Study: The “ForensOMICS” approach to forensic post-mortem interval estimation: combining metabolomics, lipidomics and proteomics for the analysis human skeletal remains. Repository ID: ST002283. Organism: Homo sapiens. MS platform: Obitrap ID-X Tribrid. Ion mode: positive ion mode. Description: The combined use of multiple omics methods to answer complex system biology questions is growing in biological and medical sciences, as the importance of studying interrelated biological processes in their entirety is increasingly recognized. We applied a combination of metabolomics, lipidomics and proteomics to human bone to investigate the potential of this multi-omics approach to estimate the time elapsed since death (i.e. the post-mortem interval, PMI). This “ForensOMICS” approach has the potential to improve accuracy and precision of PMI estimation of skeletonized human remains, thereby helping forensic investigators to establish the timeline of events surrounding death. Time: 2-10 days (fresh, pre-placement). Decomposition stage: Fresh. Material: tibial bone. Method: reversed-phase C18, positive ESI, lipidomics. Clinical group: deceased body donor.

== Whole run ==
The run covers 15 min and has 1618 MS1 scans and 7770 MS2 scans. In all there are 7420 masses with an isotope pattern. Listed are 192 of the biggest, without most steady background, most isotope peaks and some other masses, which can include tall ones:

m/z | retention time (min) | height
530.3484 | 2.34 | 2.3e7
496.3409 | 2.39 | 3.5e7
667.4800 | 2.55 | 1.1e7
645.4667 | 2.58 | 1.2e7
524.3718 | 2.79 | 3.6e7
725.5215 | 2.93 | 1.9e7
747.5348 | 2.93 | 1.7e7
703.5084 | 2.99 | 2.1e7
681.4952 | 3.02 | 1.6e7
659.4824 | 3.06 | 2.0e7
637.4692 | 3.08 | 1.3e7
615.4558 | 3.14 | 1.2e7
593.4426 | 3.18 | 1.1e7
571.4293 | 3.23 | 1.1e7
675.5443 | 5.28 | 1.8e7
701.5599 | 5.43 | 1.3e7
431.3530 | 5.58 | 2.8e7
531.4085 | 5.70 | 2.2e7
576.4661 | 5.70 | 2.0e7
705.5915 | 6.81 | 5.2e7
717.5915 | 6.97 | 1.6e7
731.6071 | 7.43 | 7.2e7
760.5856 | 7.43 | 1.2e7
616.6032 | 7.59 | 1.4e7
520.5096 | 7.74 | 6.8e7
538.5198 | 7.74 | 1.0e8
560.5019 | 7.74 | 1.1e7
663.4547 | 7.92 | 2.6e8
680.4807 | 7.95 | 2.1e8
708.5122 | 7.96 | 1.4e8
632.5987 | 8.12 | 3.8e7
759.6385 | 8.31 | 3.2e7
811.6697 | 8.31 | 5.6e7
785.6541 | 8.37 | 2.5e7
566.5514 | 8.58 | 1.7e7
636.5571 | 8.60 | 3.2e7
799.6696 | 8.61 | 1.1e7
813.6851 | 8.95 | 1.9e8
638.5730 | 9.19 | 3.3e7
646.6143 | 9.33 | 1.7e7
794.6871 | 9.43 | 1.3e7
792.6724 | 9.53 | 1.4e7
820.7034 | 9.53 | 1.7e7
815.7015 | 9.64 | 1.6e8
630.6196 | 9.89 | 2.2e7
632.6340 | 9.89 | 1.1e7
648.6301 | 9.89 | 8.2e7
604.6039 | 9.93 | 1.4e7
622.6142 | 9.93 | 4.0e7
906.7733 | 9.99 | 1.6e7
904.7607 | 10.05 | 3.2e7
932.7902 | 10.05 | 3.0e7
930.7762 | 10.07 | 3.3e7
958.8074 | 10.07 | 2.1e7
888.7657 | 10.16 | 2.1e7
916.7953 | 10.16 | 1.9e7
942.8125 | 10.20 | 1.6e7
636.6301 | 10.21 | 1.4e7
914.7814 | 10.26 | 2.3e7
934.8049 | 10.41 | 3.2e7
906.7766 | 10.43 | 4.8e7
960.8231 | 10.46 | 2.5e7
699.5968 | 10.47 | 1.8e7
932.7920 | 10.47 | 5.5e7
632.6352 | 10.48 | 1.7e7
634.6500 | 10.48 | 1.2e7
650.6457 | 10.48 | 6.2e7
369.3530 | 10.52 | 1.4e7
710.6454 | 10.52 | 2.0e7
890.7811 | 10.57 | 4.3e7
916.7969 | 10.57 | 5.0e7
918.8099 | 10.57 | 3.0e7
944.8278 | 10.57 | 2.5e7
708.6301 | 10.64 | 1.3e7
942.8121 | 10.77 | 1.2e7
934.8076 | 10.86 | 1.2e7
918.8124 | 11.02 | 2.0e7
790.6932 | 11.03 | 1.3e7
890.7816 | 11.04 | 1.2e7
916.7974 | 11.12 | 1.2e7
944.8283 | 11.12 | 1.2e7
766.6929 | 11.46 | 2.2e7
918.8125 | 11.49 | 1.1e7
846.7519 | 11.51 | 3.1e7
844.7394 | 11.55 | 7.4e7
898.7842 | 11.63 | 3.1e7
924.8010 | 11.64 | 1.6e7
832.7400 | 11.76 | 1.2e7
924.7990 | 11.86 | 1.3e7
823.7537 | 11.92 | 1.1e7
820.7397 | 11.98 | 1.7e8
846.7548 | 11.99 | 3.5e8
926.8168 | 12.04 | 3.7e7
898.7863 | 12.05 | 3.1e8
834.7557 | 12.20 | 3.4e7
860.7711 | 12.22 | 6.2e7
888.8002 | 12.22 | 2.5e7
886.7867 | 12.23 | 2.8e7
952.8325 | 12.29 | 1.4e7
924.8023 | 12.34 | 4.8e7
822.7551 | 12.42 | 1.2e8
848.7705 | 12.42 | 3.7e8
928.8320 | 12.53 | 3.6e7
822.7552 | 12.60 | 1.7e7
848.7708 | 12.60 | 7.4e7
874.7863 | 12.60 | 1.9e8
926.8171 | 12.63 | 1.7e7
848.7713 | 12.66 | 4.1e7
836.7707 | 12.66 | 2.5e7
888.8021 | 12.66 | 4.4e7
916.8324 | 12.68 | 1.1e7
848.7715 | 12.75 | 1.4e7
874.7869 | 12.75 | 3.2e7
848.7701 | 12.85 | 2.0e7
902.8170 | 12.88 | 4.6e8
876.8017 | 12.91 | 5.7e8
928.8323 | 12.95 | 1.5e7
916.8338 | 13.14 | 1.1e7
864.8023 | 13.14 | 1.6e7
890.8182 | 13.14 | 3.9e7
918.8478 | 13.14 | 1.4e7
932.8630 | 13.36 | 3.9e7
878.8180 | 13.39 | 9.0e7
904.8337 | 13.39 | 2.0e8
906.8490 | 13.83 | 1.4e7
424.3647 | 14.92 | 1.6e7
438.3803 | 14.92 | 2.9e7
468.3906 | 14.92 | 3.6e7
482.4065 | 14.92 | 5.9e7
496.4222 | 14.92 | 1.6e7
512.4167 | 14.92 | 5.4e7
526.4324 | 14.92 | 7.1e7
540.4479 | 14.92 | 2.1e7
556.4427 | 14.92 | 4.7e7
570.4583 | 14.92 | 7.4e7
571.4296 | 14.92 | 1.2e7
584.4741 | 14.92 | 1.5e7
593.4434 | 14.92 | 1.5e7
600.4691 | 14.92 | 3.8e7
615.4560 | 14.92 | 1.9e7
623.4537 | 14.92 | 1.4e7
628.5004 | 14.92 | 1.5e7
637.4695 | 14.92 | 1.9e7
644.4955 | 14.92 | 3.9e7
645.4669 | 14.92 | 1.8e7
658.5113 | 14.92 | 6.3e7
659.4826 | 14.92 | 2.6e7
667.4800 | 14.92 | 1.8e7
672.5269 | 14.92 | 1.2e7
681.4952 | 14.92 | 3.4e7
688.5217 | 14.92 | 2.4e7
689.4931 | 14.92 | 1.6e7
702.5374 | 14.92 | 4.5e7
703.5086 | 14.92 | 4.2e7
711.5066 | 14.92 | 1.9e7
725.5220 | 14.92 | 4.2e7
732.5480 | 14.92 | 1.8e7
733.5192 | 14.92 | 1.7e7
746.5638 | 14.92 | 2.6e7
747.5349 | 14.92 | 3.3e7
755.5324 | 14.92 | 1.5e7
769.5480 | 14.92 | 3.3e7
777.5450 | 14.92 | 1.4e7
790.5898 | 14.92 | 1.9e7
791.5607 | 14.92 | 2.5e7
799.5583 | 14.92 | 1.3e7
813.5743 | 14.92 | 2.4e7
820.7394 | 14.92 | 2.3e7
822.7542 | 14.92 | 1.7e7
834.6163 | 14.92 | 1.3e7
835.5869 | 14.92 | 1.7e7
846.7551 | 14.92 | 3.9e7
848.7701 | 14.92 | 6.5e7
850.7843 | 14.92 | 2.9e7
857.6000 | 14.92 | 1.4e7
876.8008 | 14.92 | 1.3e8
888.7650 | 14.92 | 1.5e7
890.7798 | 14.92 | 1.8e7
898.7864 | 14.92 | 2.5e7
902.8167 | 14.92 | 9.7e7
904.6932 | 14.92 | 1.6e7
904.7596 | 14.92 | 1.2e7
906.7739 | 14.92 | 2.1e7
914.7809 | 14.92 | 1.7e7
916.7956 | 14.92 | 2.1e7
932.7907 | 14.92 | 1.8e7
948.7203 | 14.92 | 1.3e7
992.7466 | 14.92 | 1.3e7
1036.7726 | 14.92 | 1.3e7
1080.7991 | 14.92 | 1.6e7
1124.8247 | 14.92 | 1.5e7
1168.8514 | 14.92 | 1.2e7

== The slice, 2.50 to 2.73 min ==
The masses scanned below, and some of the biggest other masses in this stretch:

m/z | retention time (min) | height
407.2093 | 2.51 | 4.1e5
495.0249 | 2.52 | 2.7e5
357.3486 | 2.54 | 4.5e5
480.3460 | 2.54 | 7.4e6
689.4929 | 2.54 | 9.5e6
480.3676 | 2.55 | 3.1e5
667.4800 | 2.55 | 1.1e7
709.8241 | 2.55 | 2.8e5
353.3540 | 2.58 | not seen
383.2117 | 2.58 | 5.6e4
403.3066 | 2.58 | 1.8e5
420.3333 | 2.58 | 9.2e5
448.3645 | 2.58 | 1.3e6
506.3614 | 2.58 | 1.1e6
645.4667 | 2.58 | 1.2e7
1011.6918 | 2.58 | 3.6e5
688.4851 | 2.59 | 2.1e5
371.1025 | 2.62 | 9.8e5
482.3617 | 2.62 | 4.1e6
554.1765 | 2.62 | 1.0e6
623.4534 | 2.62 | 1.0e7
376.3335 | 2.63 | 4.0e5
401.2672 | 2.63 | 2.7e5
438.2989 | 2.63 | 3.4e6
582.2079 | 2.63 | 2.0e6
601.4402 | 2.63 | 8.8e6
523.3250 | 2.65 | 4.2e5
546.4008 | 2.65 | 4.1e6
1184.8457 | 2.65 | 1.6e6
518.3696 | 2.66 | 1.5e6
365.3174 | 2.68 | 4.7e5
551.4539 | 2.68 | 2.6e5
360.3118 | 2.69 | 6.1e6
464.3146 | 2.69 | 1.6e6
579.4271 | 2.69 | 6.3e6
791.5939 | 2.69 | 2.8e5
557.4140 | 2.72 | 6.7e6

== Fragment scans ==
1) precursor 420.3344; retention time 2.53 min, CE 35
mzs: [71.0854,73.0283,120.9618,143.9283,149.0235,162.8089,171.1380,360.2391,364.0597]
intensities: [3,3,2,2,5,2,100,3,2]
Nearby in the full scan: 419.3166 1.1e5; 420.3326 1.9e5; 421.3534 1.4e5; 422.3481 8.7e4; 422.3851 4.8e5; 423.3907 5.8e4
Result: [M+NH4]+ of C22H42O6; best candidate, uncertain: Triethylene glycol bis(2-ethylhexanoate), CCCCC(CC)C(=O)OCCOCCOCCOC(=O)C(CC)CCCC.
Peak assignments: 171.1380 C10H19O2+
Ranked candidates for C22H42O6 [M+NH4]+: Triethylene glycol bis(2-ethylhexanoate), CCCCC(CC)C(=O)OCCOCCOCCOC(=O)C(CC)CCCC, p=0.60 | something else, p=0.40

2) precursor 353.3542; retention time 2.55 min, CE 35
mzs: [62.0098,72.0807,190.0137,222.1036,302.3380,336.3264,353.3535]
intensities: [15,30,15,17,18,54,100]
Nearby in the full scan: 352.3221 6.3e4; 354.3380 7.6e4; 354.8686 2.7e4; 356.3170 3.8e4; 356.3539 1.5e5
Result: Tentatively the lipid FA 18:1 amide of putrescine (C22H44N2O, [M+H]+). A better scan would help confirm this.
Peak assignments: 72.0807 C4H10N+ | 336.3264 C22H42NO+ (loss of NH3) | 353.3535 precursor

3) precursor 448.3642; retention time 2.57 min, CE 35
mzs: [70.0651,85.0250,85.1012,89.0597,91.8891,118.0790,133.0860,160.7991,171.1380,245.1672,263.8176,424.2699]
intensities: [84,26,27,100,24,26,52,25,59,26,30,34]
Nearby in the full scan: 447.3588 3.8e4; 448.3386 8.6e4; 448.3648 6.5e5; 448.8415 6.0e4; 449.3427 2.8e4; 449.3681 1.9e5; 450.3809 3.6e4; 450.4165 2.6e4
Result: Low-mass fragments fit 171.1380 C10H19O2+, 89.0597 C4H9O2+, 85.1012 C6H13+, 70.0651 C4H8N+. Commonly read as 89.0597 (polyethylene glycol unit), 70.0651 (proline immonium), though other structures fit. Formula candidates: C24H50NO6+ 0.47.

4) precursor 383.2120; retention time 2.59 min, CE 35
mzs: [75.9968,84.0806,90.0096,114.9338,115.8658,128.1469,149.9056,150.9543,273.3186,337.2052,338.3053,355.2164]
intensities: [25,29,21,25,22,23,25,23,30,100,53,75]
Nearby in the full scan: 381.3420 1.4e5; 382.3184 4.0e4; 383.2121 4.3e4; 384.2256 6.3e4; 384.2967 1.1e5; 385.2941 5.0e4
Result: Mass differences fit CO to 355.2164, CH2O2 to 337.2052. Low-mass fragments fit 84.0806 C5H10N+. Commonly read as 84.0806 (lysine or pipecolate immonium), though other structures fit.

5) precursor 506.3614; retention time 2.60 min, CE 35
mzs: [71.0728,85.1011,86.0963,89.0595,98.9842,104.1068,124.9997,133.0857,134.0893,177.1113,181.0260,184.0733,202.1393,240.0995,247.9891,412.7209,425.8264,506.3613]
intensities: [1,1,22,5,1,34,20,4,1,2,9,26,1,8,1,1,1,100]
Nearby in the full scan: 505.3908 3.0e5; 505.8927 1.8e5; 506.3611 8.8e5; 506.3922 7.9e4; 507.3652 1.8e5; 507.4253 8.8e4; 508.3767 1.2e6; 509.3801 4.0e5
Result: [M+H]+ of LPC O-18:2, C26H52NO6P.
Peak assignments: 86.0963 C5H12N+ | 104.1068 C5H14NO+ | 124.9997 C2H6O4P+ | 181.0260 C5H10O5P+ | 184.0733 C5H15NO4P+ | 240.0995 C8H19NO5P+ | 506.3613 precursor

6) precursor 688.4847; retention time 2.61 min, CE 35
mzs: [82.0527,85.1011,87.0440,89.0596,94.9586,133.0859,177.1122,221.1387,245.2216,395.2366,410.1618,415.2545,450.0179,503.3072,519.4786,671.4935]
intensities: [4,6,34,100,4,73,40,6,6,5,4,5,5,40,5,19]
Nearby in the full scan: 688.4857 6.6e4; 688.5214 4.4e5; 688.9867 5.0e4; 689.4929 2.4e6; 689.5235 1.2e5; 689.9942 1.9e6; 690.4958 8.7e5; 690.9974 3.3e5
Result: Likely formula C39H68O8 ([M+Na]+, ion C39H68NaO8+). What was isolated is the M+1 isotope of that ion. The spectrum may be mixed.

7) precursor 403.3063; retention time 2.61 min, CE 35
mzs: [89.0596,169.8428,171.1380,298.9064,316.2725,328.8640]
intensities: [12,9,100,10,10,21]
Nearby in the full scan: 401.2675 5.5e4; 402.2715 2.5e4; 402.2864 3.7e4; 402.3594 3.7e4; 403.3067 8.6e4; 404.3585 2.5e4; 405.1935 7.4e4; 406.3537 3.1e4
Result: Comes out with scan 1, and the two masses fit one molecule, C22H42O6, as [M+NH4]+ there and [M+H]+ here. So this ion is probably C22H43O6+.
Peak assignments: 171.1380 C10H19O2+
Ranked candidates for C22H42O6 [M+H]+: Triethylene glycol bis(2-ethylhexanoate), CCCCC(CC)C(=O)OCCOCCOCCOC(=O)C(CC)CCCC, p=0.16 | something else, p=0.84

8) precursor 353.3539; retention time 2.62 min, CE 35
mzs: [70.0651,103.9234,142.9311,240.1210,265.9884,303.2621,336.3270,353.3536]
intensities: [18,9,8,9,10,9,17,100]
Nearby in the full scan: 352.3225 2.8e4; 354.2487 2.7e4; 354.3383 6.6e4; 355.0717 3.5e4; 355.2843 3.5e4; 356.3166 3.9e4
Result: Ion formula C22H45N2O+; adduct and structure open. A better scan would help confirm this.

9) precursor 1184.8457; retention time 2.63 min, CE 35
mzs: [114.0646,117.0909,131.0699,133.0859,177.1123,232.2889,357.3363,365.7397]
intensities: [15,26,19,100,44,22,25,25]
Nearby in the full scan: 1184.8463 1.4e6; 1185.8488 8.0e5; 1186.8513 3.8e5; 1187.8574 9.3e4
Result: Low-mass fragments fit 131.0699 C6H11O3+, 117.0909 C6H13O2+.

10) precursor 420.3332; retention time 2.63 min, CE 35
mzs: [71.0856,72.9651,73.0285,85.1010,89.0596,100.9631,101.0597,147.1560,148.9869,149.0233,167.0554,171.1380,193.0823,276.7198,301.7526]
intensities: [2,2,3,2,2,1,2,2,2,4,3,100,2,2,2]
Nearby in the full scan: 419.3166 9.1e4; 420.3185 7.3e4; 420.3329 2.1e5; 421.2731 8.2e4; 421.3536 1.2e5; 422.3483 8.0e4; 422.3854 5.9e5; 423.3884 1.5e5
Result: [M+NH4]+ of C22H42O6; best candidate, uncertain: Triethylene glycol bis(2-ethylhexanoate), CCCCC(CC)C(=O)OCCOCCOCCOC(=O)C(CC)CCCC.
Peak assignments: 171.1380 C10H19O2+
Ranked candidates for C22H42O6 [M+NH4]+: Triethylene glycol bis(2-ethylhexanoate), CCCCC(CC)C(=O)OCCOCCOCCOC(=O)C(CC)CCCC, p=0.59 | something else, p=0.41

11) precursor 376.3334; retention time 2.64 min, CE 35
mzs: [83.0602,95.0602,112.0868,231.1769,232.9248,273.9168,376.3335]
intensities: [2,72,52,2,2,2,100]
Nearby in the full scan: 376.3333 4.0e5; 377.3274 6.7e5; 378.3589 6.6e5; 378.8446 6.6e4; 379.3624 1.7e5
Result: Likely formula C23H41N3O ([M+H]+, ion C23H42N3O+). Likely class: Fatty Acyls.
Peak assignments: 95.0602 C5H7N2+ | 112.0868 C5H10N3+ | 376.3335 precursor

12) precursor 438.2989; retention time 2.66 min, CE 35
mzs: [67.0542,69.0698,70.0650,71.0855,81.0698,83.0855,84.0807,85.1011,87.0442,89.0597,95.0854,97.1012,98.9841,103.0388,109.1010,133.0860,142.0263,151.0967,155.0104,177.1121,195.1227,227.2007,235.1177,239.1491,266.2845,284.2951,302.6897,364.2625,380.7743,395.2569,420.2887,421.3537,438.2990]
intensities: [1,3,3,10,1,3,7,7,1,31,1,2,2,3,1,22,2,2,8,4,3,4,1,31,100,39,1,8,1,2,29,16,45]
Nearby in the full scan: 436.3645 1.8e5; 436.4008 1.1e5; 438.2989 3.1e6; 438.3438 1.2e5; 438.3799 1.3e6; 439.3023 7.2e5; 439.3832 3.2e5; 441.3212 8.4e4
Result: C21H44NO6P, [M+H]+: LPE O-16:1 or an isomer (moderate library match). Double-bond position and branching are not determined. Compound class: ether lysophosphatidylethanolamine.
Peak assignments: 85.1011 C6H13+ | 266.2845 C18H36N+ | 284.2951 C18H38NO+ | 438.2990 precursor

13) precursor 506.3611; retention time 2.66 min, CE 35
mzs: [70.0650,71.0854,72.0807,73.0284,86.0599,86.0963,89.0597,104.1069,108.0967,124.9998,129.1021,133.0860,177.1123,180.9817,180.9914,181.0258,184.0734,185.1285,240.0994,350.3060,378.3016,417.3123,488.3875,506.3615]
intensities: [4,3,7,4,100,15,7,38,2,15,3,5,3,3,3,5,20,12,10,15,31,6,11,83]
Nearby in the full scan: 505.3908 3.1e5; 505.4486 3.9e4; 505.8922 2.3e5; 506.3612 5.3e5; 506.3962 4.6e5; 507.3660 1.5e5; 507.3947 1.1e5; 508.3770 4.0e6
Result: Probably LPC O-18:2, C26H52NO6P, as [M+H]+. The spectrum may be mixed.
Peak assignments: 70.0650 C4H8N+ | 72.0807 C4H10N+ | 73.0284 C3H5O2+ | 86.0599 C4H8NO+ | 86.0963 C5H12N+ | 104.1069 C5H14NO+ | 124.9998 C2H6O4P+ | 181.0258 C5H10O5P+ | 184.0734 C5H15NO4P+ | 240.0994 C8H19NO5P+ | 350.3060 C22H40NO2+ | 378.3016 C23H40NO3+ | 417.3123 C23H46O4P+ (loss of C3H7NO2) | 506.3615 precursor

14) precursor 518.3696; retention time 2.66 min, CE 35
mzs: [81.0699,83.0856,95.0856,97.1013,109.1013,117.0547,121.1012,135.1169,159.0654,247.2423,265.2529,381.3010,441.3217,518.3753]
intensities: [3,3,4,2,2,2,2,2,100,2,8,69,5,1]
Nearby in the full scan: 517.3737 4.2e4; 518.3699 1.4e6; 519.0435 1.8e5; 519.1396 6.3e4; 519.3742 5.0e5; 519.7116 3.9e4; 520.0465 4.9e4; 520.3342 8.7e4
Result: Ion formula C27H52NO8+; adduct and structure open.
Peak assignments: 159.0654 C7H11O4+ | 265.2529 C18H33O+ | 381.3010 C23H41O4+ | 441.3217 C25H45O6+ (loss of C2H7NO2)

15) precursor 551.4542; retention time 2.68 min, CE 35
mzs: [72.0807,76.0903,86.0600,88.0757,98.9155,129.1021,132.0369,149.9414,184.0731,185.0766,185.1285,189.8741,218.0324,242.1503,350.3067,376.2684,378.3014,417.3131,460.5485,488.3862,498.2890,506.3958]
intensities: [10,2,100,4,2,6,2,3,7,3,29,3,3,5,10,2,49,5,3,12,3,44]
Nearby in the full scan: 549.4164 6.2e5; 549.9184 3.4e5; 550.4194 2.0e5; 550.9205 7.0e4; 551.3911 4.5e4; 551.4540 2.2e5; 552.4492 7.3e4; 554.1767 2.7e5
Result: Mass differences fit C2H7N to 506.3958. Low-mass fragments fit 129.1021 C6H13N2O+, 86.0600 C4H8NO+, 72.0807 C4H10N+.

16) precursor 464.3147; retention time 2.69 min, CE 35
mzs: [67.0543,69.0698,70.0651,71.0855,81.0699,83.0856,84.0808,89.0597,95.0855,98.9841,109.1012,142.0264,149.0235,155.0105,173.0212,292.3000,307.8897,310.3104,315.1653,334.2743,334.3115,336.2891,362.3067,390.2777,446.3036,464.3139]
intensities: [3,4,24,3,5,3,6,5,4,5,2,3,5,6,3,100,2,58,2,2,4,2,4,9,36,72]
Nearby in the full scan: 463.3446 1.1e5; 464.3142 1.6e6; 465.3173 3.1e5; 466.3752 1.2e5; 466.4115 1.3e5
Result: Likely formula C23H46NO6P ([M+H]+, ion C23H47NO6P+). Likely class: Glycerophospholipids.
Peak assignments: 69.0698 C5H9+ | 70.0651 C4H8N+ | 81.0699 C6H9+ | 84.0808 C5H10N+ | 95.0855 C7H11+ | 98.9841 H4O4P+ | 149.0235 C8H5O3+ | 155.0105 C3H8O5P+ | 292.3000 C20H38N+ | 310.3104 C20H40NO+ | 390.2777 C20H41NO4P+ (loss of C3H6O2) | 446.3036 C23H45NO5P+ (loss of H2O) | 464.3139 precursor
Ranked candidates for C23H46NO6P [M+H]+: CCCCCC=CCC=CCCCCCCCCNCCOP(=O)(O)OCC(O)CO (in silico), p=0.13 | something else, p=0.87

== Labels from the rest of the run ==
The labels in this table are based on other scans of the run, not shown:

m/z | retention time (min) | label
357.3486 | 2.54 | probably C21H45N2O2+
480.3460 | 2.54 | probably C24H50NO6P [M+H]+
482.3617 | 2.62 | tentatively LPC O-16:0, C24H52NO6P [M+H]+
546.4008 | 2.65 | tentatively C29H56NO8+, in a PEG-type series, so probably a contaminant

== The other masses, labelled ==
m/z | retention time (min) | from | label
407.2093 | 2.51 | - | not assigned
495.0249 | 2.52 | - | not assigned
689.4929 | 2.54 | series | probably an ethoxylated polymer, in a series with steps of C2H4O
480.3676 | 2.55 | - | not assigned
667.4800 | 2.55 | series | probably an ethoxylated polymer, in a series with steps of C2H4O
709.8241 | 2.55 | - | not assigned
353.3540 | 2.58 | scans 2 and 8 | tentatively FA 18:1 amide of putrescine, C22H44N2O [M+H]+ (not in the survey scan, so doubtful)
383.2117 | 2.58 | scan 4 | not assigned
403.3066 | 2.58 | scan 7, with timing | probably [M+H]+ of the molecule that gives 420.3333 (tentatively Triethylene glycol bis(2-ethylhexanoate)), usually a lab contaminant
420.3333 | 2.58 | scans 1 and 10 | tentatively Triethylene glycol bis(2-ethylhexanoate), C22H42O6 [M+NH4]+, usually a lab contaminant
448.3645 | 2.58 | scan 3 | not assigned
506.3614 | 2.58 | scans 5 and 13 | LPC O-18:2, C26H52NO6P [M+H]+
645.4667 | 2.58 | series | probably an ethoxylated polymer, in a series with steps of C2H4O
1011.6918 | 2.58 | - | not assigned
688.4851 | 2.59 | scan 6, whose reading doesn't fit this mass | not assigned
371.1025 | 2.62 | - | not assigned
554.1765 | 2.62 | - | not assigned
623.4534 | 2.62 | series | probably an ethoxylated polymer, in a series with steps of C2H4O
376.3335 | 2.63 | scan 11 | probably C23H41N3O [M+H]+
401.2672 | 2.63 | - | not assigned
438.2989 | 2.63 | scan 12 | tentatively LPE O-16:1 or an isomer, C21H44NO6P [M+H]+
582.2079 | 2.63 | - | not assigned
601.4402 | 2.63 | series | probably an ethoxylated polymer, in a series with steps of C2H4O
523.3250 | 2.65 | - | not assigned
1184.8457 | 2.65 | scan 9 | not assigned
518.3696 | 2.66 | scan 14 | C27H52NO8+
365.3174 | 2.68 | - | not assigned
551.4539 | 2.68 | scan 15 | not assigned
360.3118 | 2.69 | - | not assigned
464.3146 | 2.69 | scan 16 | probably C23H46NO6P [M+H]+
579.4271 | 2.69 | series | probably an ethoxylated polymer, in a series with steps of C2H4O
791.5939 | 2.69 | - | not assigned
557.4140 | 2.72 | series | probably an ethoxylated polymer, in a series with steps of C2H4O

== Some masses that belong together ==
- At 2.58 min, 2 masses probably come from one molecule, tentatively Triethylene glycol bis(2-ethylhexanoate) (C22H42O6), usually a lab contaminant: 420.3333 [M+NH4]+ and 403.3066 [M+H]+.